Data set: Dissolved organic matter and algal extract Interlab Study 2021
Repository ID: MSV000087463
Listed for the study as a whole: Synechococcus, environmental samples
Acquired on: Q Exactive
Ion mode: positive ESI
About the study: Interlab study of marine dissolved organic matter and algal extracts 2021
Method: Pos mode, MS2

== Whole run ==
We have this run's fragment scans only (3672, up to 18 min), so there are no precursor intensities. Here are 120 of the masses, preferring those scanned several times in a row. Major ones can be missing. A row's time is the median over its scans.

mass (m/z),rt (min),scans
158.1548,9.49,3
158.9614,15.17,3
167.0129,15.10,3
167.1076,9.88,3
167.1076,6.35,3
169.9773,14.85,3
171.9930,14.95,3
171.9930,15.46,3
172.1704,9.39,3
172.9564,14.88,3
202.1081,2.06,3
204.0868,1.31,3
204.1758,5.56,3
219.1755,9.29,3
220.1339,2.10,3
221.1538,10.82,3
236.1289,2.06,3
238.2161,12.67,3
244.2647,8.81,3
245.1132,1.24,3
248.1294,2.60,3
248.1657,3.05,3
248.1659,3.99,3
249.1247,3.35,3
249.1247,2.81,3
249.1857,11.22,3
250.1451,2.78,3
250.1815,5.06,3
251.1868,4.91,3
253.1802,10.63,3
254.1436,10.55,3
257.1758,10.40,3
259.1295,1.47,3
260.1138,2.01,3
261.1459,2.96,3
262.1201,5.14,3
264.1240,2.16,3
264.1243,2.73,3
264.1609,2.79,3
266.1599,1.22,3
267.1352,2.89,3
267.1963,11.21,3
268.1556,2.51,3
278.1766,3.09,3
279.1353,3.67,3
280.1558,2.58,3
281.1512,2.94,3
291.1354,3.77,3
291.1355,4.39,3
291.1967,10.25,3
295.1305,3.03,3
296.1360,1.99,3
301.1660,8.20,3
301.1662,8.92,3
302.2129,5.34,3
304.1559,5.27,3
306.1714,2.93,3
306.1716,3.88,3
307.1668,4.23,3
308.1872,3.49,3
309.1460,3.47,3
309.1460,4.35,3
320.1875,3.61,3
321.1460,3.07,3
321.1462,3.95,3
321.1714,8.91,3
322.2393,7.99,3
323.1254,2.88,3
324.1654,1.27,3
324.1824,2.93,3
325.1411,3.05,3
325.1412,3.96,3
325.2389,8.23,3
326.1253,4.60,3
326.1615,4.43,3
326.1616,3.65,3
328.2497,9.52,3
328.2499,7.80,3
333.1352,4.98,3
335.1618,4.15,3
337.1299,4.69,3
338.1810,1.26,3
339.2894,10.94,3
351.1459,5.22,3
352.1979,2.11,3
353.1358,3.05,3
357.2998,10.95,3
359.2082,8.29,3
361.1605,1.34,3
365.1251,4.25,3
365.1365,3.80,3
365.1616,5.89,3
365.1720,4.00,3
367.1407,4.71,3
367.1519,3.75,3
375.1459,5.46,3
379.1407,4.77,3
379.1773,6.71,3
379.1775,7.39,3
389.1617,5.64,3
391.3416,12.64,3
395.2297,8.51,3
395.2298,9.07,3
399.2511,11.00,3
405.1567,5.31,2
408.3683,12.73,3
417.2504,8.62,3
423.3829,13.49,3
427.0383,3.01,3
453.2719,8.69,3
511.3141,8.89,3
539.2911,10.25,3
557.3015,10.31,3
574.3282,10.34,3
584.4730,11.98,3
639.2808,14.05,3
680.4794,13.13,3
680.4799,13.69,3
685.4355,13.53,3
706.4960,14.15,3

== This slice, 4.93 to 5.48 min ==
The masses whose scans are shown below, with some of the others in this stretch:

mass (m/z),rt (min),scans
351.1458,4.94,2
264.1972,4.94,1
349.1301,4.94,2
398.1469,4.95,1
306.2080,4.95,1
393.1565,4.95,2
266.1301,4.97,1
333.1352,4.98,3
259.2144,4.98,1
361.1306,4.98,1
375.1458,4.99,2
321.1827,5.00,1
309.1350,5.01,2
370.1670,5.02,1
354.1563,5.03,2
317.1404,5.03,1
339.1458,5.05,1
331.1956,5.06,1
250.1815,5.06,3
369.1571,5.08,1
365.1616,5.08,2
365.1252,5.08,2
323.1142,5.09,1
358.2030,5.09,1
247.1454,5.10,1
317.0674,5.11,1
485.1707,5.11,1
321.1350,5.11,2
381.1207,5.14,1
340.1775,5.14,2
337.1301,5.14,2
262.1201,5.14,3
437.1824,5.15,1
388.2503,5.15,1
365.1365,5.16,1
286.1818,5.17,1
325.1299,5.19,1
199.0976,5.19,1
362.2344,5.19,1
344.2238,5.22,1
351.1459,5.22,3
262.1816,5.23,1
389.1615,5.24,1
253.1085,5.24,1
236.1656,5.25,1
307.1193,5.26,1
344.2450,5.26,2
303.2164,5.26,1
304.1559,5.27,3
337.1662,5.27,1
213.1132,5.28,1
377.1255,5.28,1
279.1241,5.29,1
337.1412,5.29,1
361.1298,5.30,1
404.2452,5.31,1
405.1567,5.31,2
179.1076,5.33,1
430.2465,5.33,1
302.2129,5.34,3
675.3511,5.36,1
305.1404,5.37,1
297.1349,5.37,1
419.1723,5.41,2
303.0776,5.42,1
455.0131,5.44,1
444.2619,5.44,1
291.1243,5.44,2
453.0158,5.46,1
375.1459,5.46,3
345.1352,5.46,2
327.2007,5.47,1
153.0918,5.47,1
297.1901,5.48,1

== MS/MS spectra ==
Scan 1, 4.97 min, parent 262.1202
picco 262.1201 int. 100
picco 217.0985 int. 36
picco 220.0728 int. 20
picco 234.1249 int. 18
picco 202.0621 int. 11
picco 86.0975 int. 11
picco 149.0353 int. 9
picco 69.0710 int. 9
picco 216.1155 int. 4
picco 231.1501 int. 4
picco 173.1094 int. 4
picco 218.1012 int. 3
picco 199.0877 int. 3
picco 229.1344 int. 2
Formula C13H15N3O3, ion [M+H]+. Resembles Imazapyr (C1(C)(C(C)C)N=C(c2ncccc2C(=O)O)NC1=O) but not peak for peak; possibly an isomer.
Peak assignments:
m/z 262.1201 C13H16N3O3+ precursor
m/z 234.1249 C12H16N3O2+ loss of CO
m/z 220.0728 C10H10N3O3+ loss of C3H6
m/z 217.0985 C12H13N2O2+ loss of CH3NO
m/z 216.1155 C12H14N3O+ loss of CH2O2
m/z 202.0621 C10H8N3O2+ loss of C3H8O
m/z 199.0877 C12H11N2O+ loss of CH5NO2
m/z 173.1094 C11H13N2+ loss of C2H3NO3
m/z 149.0353 C7H5N2O2+
m/z 86.0975 C5H12N+
m/z 69.0710 C5H9+

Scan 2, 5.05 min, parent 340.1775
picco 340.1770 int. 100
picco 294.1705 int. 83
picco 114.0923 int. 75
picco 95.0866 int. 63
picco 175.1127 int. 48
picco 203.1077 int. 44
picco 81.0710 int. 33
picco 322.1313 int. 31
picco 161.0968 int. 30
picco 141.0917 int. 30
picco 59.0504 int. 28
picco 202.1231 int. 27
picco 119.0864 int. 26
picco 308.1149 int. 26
Ion C17H26NO6+, likely [M+H]+ of C17H25NO6; structure open. Class: Carboxylic acids and derivatives.
Peak assignments:
m/z 340.1770 C17H26NO6+ precursor
m/z 294.1705 C16H24NO4+ loss of CH2O2
m/z 203.1077 C13H15O2+
m/z 202.1231 C13H16NO+
m/z 175.1127 C12H15O+
m/z 161.0968 C11H13O+
m/z 141.0917 C8H13O2+
m/z 119.0864 C9H11+
m/z 114.0923 C6H12NO+
m/z 95.0866 C7H11+
m/z 81.0710 C6H9+
m/z 59.0504 C3H7O+

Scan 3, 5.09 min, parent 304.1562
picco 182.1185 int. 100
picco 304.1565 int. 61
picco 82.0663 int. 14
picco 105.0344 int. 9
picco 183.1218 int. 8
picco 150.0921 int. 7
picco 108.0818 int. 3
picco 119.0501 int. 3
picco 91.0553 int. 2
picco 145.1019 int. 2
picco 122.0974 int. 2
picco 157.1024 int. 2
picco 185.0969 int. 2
Ion C17H22NO4+, likely [M+H]+ of C17H21NO4; structure open. Class: Benzene and substituted derivatives.
Peak assignments:
m/z 304.1565 C17H22NO4+ precursor
m/z 182.1185 C10H16NO2+
m/z 150.0921 C9H12NO+
m/z 105.0344 C7H5O+
m/z 82.0663 C5H8N+

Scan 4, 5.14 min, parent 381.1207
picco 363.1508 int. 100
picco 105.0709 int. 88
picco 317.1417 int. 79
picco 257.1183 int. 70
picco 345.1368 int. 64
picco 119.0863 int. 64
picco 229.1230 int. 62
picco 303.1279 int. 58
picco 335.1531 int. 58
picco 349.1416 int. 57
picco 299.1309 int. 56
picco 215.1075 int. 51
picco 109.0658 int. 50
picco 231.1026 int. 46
Probably not a sample metabolite as such: calcium adduct ion, CaC15H26O7Na+.

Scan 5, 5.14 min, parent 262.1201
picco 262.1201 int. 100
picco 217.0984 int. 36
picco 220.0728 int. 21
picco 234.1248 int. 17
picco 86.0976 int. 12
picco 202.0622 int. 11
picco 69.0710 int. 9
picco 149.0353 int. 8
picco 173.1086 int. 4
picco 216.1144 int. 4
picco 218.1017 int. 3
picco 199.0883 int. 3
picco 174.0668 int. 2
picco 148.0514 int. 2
[M+H]+, C13H15N3O3, CC(C)C1(C)N=C(c2ncccc2C(=O)O)NC1=O, Imazapyr [level 2].
Peak assignments:
m/z 262.1201 C13H16N3O3+ precursor
m/z 234.1248 C12H16N3O2+ loss of CO
m/z 220.0728 C10H10N3O3+ loss of C3H6
m/z 217.0984 C12H13N2O2+ loss of CH3NO
m/z 216.1144 C12H14N3O+ loss of CH2O2
m/z 202.0622 C10H8N3O2+ loss of C3H8O
m/z 199.0883 C12H11N2O+ loss of CH5NO2
m/z 174.0668 C9H8N3O+ loss of C4H8O2
m/z 173.1086 C11H13N2+ loss of C2H3NO3
m/z 149.0353 C7H5N2O2+
m/z 148.0514 C7H6N3O+
m/z 86.0976 C5H12N+
m/z 69.0710 C5H9+

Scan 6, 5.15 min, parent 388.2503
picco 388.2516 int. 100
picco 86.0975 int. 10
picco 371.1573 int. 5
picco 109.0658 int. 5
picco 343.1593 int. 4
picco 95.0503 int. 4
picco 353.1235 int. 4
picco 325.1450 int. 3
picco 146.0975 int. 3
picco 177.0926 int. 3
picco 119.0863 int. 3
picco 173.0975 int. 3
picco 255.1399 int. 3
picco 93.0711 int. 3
Small ions: 146.0975 C10H12N+, 119.0863 C9H11+, 109.0658 C7H9O+, 95.0503 C6H7O+, 93.0711 C7H9+, 86.0975 C5H12N+. Possible markers: 86.0975 (leucine or isoleucine immonium). No formula scored well. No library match.

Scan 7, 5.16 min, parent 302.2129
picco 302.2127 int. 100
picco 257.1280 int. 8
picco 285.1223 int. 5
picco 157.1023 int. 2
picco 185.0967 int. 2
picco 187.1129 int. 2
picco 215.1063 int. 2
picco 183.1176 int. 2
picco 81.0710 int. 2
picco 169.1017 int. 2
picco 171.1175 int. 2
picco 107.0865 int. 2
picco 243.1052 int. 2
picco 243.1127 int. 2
Tentative composition C19H28NO2+.
Peak assignments:
m/z 302.2127 C19H28NO2+ precursor
m/z 187.1129 C13H15O+
m/z 185.0967 C13H13O+
m/z 183.1176 C14H15+
m/z 171.1175 C13H15+
m/z 169.1017 C13H13+
m/z 157.1023 C12H13+
m/z 107.0865 C8H11+
m/z 81.0710 C6H9+

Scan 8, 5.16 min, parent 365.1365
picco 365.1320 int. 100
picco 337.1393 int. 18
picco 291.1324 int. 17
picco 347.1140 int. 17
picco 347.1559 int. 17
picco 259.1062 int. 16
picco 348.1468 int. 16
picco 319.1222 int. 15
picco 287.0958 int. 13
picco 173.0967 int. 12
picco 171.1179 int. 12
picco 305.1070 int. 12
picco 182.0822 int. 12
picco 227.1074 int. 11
Probably not a sample metabolite as such: calcium adduct ion, CaC14H26N2O5Na+.

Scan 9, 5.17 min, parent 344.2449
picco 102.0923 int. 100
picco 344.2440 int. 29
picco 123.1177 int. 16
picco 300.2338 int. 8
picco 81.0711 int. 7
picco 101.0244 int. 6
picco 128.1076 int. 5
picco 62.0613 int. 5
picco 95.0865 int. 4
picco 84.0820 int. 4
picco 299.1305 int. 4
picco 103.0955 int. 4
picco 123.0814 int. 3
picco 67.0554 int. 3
Ion C18H34NO5+, likely [M+H]+ of C18H33NO5; structure open.
Peak assignments:
m/z 344.2440 C18H34NO5+ precursor
m/z 128.1076 C7H14NO+
m/z 123.1177 C9H15+
m/z 102.0923 C5H12NO+
m/z 101.0244 C4H5O3+
m/z 95.0865 C7H11+
m/z 81.0711 C6H9+
m/z 62.0613 C2H8NO+

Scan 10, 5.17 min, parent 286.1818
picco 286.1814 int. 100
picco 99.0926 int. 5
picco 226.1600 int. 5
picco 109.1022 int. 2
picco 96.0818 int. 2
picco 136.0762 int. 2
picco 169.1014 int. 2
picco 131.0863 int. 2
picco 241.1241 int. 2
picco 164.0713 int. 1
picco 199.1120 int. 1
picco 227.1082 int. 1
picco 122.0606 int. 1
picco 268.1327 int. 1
Composition C18H24NO2+; not identified further. A better scan would help confirm this.
Peak assignments:
m/z 286.1814 C18H24NO2+ precursor
m/z 241.1241 C16H17O2+ loss of C2H7N
m/z 227.1082 C15H15O2+ loss of C3H9N
m/z 226.1600 C16H20N+ loss of C2H4O2
m/z 199.1120 C14H15O+ loss of C4H9NO
m/z 169.1014 C13H13+
m/z 164.0713 C9H10NO2+
m/z 136.0762 C8H10NO+
m/z 131.0863 C10H11+
m/z 122.0606 C7H8NO+
m/z 109.1022 C8H13+
m/z 96.0818 C6H10N+

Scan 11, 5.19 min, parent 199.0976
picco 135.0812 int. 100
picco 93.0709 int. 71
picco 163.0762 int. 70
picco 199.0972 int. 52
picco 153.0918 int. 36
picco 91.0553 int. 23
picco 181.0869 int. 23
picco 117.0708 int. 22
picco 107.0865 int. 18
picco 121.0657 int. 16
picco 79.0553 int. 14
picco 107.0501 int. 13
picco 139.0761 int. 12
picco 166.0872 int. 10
Ion C10H15O4+, likely [M+H]+ of C10H14O4; structure open.
Peak assignments:
m/z 199.0972 C10H15O4+ precursor
m/z 181.0869 C10H13O3+ loss of H2O
m/z 163.0762 C10H11O2+ loss of 2 H2O
m/z 153.0918 C9H13O2+ loss of CH2O2
m/z 139.0761 C8H11O2+ loss of C2H4O2
m/z 121.0657 C8H9O+ loss of C2H6O3
m/z 117.0708 C9H9+
m/z 107.0865 C8H11+ loss of C2H4O4
m/z 107.0501 C7H7O+ loss of C3H8O3
m/z 93.0709 C7H9+
m/z 91.0553 C7H7+
m/z 79.0553 C6H7+

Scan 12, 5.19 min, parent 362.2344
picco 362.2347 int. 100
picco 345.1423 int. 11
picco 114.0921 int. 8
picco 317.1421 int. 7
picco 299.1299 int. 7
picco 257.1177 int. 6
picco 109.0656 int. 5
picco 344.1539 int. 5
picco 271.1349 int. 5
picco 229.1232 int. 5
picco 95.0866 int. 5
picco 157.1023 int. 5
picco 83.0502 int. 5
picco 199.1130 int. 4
Tentative composition C21H32NO4+.
Peak assignments:
m/z 362.2347 C21H32NO4+ precursor
m/z 229.1232 C15H17O2+
m/z 199.1130 C14H15O+
m/z 157.1023 C12H13+
m/z 114.0921 C6H12NO+
m/z 109.0656 C7H9O+
m/z 95.0866 C7H11+
m/z 83.0502 C5H7O+

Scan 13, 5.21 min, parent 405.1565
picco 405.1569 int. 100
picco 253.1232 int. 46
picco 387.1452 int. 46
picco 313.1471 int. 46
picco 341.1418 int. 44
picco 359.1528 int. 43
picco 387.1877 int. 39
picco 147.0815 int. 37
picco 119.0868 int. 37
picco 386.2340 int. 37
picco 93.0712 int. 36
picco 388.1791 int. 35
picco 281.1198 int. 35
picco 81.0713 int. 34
Composition C21H25O8+; not identified further.
Peak assignments:
m/z 405.1569 C21H25O8+ precursor
m/z 387.1452 C21H23O7+ loss of H2O
m/z 359.1528 C20H23O6+ loss of CH2O2
m/z 341.1418 C20H21O5+ loss of CH2O2 + H2O
m/z 313.1471 C19H21O4+ loss of C2H4O4
m/z 281.1198 C18H17O3+
m/z 253.1232 C17H17O2+
m/z 147.0815 C10H11O+
m/z 119.0868 C9H11+
m/z 93.0712 C7H9+
m/z 81.0713 C6H9+

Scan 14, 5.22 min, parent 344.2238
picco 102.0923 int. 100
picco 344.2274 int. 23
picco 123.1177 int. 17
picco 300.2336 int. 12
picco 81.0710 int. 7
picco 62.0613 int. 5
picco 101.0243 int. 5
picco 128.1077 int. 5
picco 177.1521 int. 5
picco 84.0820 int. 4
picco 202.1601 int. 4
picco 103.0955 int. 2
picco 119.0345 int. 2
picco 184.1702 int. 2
Composition C21H30NO3+; not identified further.
Peak assignments:
m/z 344.2274 C21H30NO3+ precursor
m/z 300.2336 C20H30NO+ loss of CO2
m/z 128.1077 C7H14NO+
m/z 123.1177 C9H15+
m/z 102.0923 C5H12NO+
m/z 101.0243 C4H5O3+
m/z 81.0710 C6H9+
m/z 62.0613 C2H8NO+

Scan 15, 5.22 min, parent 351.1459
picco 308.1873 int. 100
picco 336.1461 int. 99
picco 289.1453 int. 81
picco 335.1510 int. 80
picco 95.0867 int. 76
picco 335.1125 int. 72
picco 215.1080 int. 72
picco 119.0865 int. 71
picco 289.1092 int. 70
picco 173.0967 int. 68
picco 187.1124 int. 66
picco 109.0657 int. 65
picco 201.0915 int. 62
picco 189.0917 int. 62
Ion C18H23O7+, likely [M+H]+ of C18H22O7; structure open. A better scan would help confirm this.
Peak assignments:
m/z 335.1125 C17H19O7+ loss of CH4
m/z 289.1453 C17H21O4+ loss of CH2O3
m/z 289.1092 C16H17O5+ loss of C2H6O2
m/z 215.1080 C14H15O2+
m/z 201.0915 C13H13O2+
m/z 189.0917 C12H13O2+
m/z 187.1124 C13H15O+
m/z 173.0967 C12H13O+
m/z 119.0865 C9H11+
m/z 109.0657 C7H9O+
m/z 95.0867 C7H11+

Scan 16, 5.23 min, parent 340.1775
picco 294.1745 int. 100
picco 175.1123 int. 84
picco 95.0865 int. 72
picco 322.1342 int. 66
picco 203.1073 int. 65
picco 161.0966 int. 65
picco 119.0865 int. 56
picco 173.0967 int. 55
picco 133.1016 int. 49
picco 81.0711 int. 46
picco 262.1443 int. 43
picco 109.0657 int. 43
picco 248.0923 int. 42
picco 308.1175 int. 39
Ion C17H26NO6+, likely [M+H]+ of C17H25NO6; structure open.
Peak assignments:
m/z 262.1443 C15H20NO3+ loss of C2H6O3
m/z 203.1073 C13H15O2+
m/z 175.1123 C12H15O+
m/z 173.0967 C12H13O+
m/z 161.0966 C11H13O+
m/z 119.0865 C9H11+
m/z 109.0657 C7H9O+
m/z 95.0865 C7H11+
m/z 81.0711 C6H9+

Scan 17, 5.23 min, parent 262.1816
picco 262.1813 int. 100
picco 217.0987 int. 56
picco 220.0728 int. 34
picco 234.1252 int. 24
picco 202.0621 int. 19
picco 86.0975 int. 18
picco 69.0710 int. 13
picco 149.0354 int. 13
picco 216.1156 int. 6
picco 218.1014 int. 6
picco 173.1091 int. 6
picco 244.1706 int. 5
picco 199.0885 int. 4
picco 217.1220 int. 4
Tentative composition C16H24NO2+.

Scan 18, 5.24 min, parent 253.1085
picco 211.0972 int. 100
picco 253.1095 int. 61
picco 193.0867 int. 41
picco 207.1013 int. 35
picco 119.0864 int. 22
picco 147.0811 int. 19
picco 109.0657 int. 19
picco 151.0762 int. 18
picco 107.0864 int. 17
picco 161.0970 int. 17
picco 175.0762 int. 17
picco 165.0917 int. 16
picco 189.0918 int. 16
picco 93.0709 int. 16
Composition C13H17O5+; not identified further.
Peak assignments:
m/z 253.1095 C13H17O5+ precursor
m/z 211.0972 C11H15O4+ loss of C2H2O
m/z 193.0867 C11H13O3+ loss of C2H4O2
m/z 189.0918 C12H13O2+ loss of CH2O2 + H2O
m/z 175.0762 C11H11O2+ loss of C2H6O3
m/z 165.0917 C10H13O2+ loss of C3H4O3
m/z 161.0970 C11H13O+ loss of C2H4O4
m/z 151.0762 C9H11O2+
m/z 147.0811 C10H11O+
m/z 119.0864 C9H11+
m/z 109.0657 C7H9O+
m/z 107.0864 C8H11+
m/z 93.0709 C7H9+

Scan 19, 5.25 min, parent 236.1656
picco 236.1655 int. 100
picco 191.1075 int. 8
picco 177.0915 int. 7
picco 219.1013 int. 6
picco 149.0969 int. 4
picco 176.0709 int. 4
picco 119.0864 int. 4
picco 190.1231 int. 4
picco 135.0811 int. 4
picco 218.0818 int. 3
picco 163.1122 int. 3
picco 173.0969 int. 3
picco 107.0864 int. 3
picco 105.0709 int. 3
Composition C14H22NO2+; not identified further.
Peak assignments:
m/z 236.1655 C14H22NO2+ precursor
m/z 191.1075 C12H15O2+ loss of C2H7N
m/z 190.1231 C12H16NO+ loss of C2H6O
m/z 177.0915 C11H13O2+ loss of C3H9N
m/z 173.0969 C12H13O+
m/z 163.1122 C11H15O+ loss of C3H7NO
m/z 149.0969 C10H13O+ loss of C4H9NO
m/z 119.0864 C9H11+
m/z 107.0864 C8H11+
m/z 105.0709 C8H9+

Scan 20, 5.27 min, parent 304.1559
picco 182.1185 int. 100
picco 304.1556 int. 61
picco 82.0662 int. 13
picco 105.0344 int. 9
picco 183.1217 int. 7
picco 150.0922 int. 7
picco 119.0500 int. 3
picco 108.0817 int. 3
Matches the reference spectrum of Cocaine. Formula C17H21NO4, ion [M+H]+, structure COC(=O)C1C(OC(=O)c2ccccc2)CC2CCC1N2C. Belongs to Benzenoids > Benzene and substituted derivatives.
Peak assignments:
m/z 304.1556 C17H22NO4+ precursor
m/z 182.1185 C10H16NO2+ (piece *C1CC2CCC(C1C(=O)OC)N2C)
m/z 150.0922 C9H12NO+
m/z 119.0500 C8H7O+
m/z 108.0817 C7H10N+
m/z 105.0344 C7H5O+ benzoyl
m/z 82.0662 C5H8N+

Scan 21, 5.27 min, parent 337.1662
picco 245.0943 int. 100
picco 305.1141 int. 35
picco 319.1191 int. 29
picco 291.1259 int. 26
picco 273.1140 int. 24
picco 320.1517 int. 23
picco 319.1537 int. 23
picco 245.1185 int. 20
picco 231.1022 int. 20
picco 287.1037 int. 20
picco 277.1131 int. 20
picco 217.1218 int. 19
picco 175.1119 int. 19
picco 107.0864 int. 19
Ion C18H25O6+, likely [M+H]+ of C18H24O6; structure open.
Peak assignments:
m/z 291.1259 C16H19O5+ loss of C2H6O
m/z 273.1140 C16H17O4+
m/z 245.1185 C15H17O3+ loss of C3H8O3
m/z 231.1022 C14H15O3+
m/z 175.1119 C12H15O+
m/z 107.0864 C8H11+

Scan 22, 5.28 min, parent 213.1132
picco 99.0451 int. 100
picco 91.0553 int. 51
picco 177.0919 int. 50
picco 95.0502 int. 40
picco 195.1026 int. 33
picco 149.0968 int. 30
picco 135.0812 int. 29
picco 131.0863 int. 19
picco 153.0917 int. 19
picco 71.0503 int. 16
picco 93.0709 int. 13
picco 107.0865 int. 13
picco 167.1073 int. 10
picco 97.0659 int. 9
Composition C11H17O4+; not identified further.
Peak assignments:
m/z 195.1026 C11H15O3+ loss of H2O
m/z 177.0919 C11H13O2+ loss of 2 H2O
m/z 167.1073 C10H15O2+ loss of CH2O2
m/z 153.0917 C9H13O2+ loss of C2H4O2
m/z 149.0968 C10H13O+ loss of CH2O2 + H2O
m/z 131.0863 C10H11+
m/z 107.0865 C8H11+
m/z 99.0451 C5H7O2+
m/z 97.0659 C6H9O+
m/z 95.0502 C6H7O+
m/z 93.0709 C7H9+
m/z 91.0553 C7H7+
m/z 71.0503 C4H7O+

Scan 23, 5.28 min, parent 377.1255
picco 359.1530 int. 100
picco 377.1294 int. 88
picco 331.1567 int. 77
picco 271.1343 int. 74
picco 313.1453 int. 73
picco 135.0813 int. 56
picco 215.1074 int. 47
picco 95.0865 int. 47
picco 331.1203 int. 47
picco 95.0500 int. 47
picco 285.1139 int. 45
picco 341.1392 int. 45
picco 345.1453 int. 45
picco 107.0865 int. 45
Ion C19H21O8+, likely [M+H]+ of C19H20O8; structure open.
Peak assignments:
m/z 377.1294 C19H21O8+ precursor
m/z 331.1203 C18H19O6+ loss of CH2O2
m/z 285.1139 C17H17O4+ loss of C2H4O4
m/z 271.1343 C17H19O3+
m/z 215.1074 C14H15O2+
m/z 107.0865 C8H11+
m/z 95.0865 C7H11+
m/z 95.0500 C6H7O+

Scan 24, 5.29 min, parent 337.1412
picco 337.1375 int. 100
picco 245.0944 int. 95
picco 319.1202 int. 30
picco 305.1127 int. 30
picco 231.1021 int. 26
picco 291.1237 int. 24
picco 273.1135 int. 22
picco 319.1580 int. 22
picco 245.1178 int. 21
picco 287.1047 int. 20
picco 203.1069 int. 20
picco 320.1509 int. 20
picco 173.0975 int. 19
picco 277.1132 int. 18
No formula scored well. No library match.

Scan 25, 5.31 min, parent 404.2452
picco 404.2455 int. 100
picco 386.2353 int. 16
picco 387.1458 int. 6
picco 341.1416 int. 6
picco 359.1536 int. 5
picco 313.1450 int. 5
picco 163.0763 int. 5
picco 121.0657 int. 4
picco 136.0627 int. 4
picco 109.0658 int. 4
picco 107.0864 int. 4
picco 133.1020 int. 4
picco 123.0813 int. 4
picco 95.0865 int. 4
Composition C23H34NO5+; not identified further.
Peak assignments:
m/z 404.2455 C23H34NO5+ precursor
m/z 386.2353 C23H32NO4+ loss of H2O
m/z 163.0763 C10H11O2+
m/z 121.0657 C8H9O+
m/z 109.0658 C7H9O+
m/z 107.0864 C8H11+
m/z 95.0865 C7H11+

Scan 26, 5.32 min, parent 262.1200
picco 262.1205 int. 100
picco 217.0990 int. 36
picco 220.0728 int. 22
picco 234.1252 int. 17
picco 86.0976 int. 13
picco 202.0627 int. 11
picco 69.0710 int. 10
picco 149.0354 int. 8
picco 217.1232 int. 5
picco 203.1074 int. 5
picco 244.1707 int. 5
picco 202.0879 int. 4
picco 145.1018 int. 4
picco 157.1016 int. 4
Level 3: C13H15N3O3 | [M+H]+ | Imazapyr or isomer | CC(C)C1(C)N=C(c2ncccc2C(=O)O)NC1=O.
Peak assignments:
m/z 262.1205 C13H16N3O3+ precursor
m/z 234.1252 C12H16N3O2+ loss of CO
m/z 220.0728 C10H10N3O3+ loss of C3H6
m/z 217.0990 C12H13N2O2+ loss of CH3NO
m/z 202.0627 C10H8N3O2+ loss of C3H8O
m/z 149.0354 C7H5N2O2+
m/z 86.0976 C5H12N+
m/z 69.0710 C5H9+

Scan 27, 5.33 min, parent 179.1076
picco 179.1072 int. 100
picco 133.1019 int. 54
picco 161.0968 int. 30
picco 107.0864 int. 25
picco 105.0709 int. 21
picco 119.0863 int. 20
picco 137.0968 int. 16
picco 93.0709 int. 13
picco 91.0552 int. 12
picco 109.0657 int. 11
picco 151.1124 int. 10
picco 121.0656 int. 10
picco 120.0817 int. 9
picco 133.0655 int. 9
The ion is best explained as C11H15O2+.
Peak assignments:
m/z 179.1072 C11H15O2+ precursor
m/z 161.0968 C11H13O+ loss of H2O
m/z 151.1124 C10H15O+ loss of CO
m/z 137.0968 C9H13O+ loss of C2H2O
m/z 133.0655 C9H9O+ loss of C2H6O
m/z 121.0656 C8H9O+ loss of C3H6O
m/z 119.0863 C9H11+ loss of C2H4O2
m/z 109.0657 C7H9O+ loss of C4H6O
m/z 107.0864 C8H11+ loss of C3H4O2
m/z 105.0709 C8H9+ loss of C3H6O2
m/z 93.0709 C7H9+ loss of C4H6O2
m/z 91.0552 C7H7+ loss of C4H8O2

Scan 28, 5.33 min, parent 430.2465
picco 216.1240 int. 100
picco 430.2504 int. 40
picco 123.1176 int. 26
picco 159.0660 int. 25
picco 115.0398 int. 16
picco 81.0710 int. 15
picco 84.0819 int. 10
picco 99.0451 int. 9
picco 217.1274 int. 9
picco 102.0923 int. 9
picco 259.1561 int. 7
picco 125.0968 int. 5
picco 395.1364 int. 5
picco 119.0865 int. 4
[M+H]+ of C21H35NO8, probably COC(=O)CCC(=O)OCCN1C(C)(C)CC(OC(=O)CCC(=O)OC)CC1(C)C.
Structure candidates for C21H35NO8 [M+H]+, most likely first:
COC(=O)CCC(=O)OCCN1C(C)(C)CC(OC(=O)CCC(=O)OC)CC1(C)C, p=74%
not listed, p=26%
Peak assignments:
m/z 430.2504 C21H36NO8+ precursor
m/z 259.1561 C13H23O5+
m/z 216.1240 C10H18NO4+
m/z 159.0660 C7H11O4+ (piece *CCOC(=O)CCC(=O)OC)
m/z 125.0968 C8H13O+
m/z 123.1176 C9H15+
m/z 119.0865 C9H11+
m/z 115.0398 C5H7O3+ (piece *C(=O)CCC(=O)OC)
m/z 102.0923 C5H12NO+
m/z 99.0451 C5H7O2+
m/z 84.0819 C5H10N+ tetrahydropyridinium (piperidine type)
m/z 81.0710 C6H9+

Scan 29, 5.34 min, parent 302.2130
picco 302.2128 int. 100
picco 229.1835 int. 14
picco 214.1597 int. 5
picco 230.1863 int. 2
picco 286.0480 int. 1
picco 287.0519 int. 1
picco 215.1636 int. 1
Tentative composition C19H28NO2+.
Peak assignments:
m/z 302.2128 C19H28NO2+ precursor
m/z 229.1835 C16H23N+•
m/z 214.1597 C15H20N+ loss of C4H8O2

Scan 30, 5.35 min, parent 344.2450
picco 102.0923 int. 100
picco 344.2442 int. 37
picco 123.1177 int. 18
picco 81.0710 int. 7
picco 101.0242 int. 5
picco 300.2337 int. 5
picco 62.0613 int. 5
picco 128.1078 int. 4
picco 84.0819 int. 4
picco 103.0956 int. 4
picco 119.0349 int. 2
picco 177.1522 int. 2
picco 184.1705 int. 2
Ion C18H34NO5+, likely [M+H]+ of C18H33NO5; structure open.
Peak assignments:
m/z 344.2442 C18H34NO5+ precursor
m/z 128.1078 C7H14NO+
m/z 123.1177 C9H15+
m/z 102.0923 C5H12NO+
m/z 101.0242 C4H5O3+
m/z 84.0819 C5H10N+
m/z 81.0710 C6H9+
m/z 62.0613 C2H8NO+

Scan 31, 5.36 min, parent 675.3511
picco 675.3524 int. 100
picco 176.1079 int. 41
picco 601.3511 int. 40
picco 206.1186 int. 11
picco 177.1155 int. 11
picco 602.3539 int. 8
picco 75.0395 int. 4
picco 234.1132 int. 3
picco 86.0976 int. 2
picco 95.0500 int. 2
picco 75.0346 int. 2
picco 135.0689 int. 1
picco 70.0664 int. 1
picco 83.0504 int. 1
Precursor loses C2H2O3 to 601.3511. Small ions: 95.0500 C6H7O+, 86.0976 C5H12N+. No formula scored well. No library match.

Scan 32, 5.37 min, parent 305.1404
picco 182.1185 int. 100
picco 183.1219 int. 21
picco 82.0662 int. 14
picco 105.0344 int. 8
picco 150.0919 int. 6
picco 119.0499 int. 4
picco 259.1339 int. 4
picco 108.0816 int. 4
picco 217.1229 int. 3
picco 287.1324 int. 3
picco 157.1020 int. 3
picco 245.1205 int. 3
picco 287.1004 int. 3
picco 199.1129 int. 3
Ion C17H21O5+, likely [M+H]+ of C17H20O5; structure open. Some main peaks are unassigned, so the spectrum may be mixed.

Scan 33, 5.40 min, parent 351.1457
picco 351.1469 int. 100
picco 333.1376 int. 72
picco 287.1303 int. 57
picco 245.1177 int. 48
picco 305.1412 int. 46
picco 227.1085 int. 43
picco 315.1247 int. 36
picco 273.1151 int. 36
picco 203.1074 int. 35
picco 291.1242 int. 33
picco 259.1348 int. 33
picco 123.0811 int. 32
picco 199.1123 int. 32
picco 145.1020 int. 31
Ion C18H23O7+, likely [M+H]+ of C18H22O7; structure open.
Peak assignments:
m/z 351.1469 C18H23O7+ precursor
m/z 315.1247 C18H19O5+ loss of 2 H2O
m/z 305.1412 C17H21O5+ loss of CH2O2
m/z 291.1242 C16H19O5+ loss of C2H4O2
m/z 287.1303 C17H19O4+ loss of CH2O2 + H2O
m/z 273.1151 C16H17O4+ loss of C2H6O3
m/z 259.1348 C16H19O3+ loss of C2H4O4
m/z 245.1177 C15H17O3+
m/z 227.1085 C15H15O2+
m/z 203.1074 C13H15O2+
m/z 199.1123 C14H15O+
m/z 145.1020 C11H13+

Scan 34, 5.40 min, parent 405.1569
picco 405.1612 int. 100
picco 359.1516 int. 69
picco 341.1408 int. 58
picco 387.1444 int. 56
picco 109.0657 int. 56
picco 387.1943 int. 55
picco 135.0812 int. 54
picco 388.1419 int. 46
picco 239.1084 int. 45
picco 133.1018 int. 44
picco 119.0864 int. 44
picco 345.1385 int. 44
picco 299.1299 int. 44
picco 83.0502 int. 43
Ion C21H25O8+, likely [M+H]+ of C21H24O8; structure open.
Peak assignments:
m/z 405.1612 C21H25O8+ precursor
m/z 387.1444 C21H23O7+ loss of H2O
m/z 359.1516 C20H23O6+ loss of CH2O2
m/z 341.1408 C20H21O5+ loss of CH2O2 + H2O
m/z 299.1299 C18H19O4+
m/z 239.1084 C16H15O2+
m/z 119.0864 C9H11+
m/z 109.0657 C7H9O+
m/z 83.0502 C5H7O+

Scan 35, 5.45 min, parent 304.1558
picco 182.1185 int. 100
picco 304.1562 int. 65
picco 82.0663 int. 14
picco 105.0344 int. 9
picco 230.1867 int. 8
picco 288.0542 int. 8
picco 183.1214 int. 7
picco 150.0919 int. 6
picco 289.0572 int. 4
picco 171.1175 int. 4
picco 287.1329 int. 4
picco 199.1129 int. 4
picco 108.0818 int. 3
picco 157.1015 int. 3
Ion C17H22NO4+, likely [M+H]+ of C17H21NO4; structure open.
Peak assignments:
m/z 304.1562 C17H22NO4+ precursor
m/z 182.1185 C10H16NO2+
m/z 171.1175 C13H15+
m/z 150.0919 C9H12NO+
m/z 105.0344 C7H5O+
m/z 82.0663 C5H8N+

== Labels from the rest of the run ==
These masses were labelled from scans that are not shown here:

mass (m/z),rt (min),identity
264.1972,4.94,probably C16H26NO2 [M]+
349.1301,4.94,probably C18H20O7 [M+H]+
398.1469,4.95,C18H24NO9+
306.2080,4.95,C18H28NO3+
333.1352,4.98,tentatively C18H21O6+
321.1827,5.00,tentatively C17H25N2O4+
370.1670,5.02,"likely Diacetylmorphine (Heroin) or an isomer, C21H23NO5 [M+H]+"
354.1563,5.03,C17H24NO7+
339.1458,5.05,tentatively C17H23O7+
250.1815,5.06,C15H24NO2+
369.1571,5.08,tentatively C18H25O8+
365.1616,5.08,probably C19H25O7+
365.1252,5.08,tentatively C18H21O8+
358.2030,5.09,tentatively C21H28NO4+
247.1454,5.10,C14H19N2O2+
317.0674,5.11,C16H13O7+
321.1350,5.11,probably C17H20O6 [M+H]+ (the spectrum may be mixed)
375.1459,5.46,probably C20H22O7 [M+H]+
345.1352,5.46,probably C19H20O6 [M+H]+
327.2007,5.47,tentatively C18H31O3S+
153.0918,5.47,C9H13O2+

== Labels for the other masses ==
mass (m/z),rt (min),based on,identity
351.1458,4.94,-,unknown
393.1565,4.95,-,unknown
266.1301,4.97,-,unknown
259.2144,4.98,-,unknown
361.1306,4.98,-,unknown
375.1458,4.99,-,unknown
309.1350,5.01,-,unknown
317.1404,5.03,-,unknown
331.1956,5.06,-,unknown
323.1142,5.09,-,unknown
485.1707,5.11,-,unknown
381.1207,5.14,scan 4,probably a calcium adduct ion
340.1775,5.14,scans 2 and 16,probably C17H25NO6 [M+H]+
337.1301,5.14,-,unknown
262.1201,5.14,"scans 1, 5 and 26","putatively Imazapyr, C13H15N3O3 [M+H]+"
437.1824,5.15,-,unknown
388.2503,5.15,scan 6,unknown
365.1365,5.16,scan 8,probably a calcium adduct ion
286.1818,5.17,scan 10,probably C18H24NO2+
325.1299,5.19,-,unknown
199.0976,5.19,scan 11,probably C10H14O4 [M+H]+
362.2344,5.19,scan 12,tentatively C21H32NO4+
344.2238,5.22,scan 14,C21H30NO3+
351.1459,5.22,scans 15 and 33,probably C18H22O7 [M+H]+
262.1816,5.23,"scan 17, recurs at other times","tentatively C16H24NO2+ (perhaps background, or a peak's tail)"
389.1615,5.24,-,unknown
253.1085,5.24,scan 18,C13H17O5+
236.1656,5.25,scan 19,C14H22NO2+
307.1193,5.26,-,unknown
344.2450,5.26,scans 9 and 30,probably C18H33NO5 [M+H]+
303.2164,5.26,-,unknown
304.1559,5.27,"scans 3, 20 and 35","putatively Cocaine, C17H21NO4 [M+H]+"
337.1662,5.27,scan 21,probably C18H24O6 [M+H]+
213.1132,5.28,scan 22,C11H17O4+
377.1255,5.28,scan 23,probably C19H20O8 [M+H]+
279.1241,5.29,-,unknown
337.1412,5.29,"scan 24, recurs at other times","unknown (perhaps background, or a peak's tail)"
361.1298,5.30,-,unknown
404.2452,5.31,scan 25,C23H34NO5+
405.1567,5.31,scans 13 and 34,probably C21H24O8 [M+H]+
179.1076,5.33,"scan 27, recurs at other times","C11H15O2+ (perhaps background, or a peak's tail)"
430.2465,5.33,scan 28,"likely COC(=O)CCC(=O)OCCN1C(C)(C)CC(OC(=O)CCC(=O)OC)CC1(C)C, C21H35NO8 [M+H]+, usually a lab contaminant"
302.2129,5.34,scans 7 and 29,tentatively C19H28NO2+
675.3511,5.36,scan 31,unknown
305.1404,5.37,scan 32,probably C17H20O5 [M+H]+ (the spectrum may be mixed)
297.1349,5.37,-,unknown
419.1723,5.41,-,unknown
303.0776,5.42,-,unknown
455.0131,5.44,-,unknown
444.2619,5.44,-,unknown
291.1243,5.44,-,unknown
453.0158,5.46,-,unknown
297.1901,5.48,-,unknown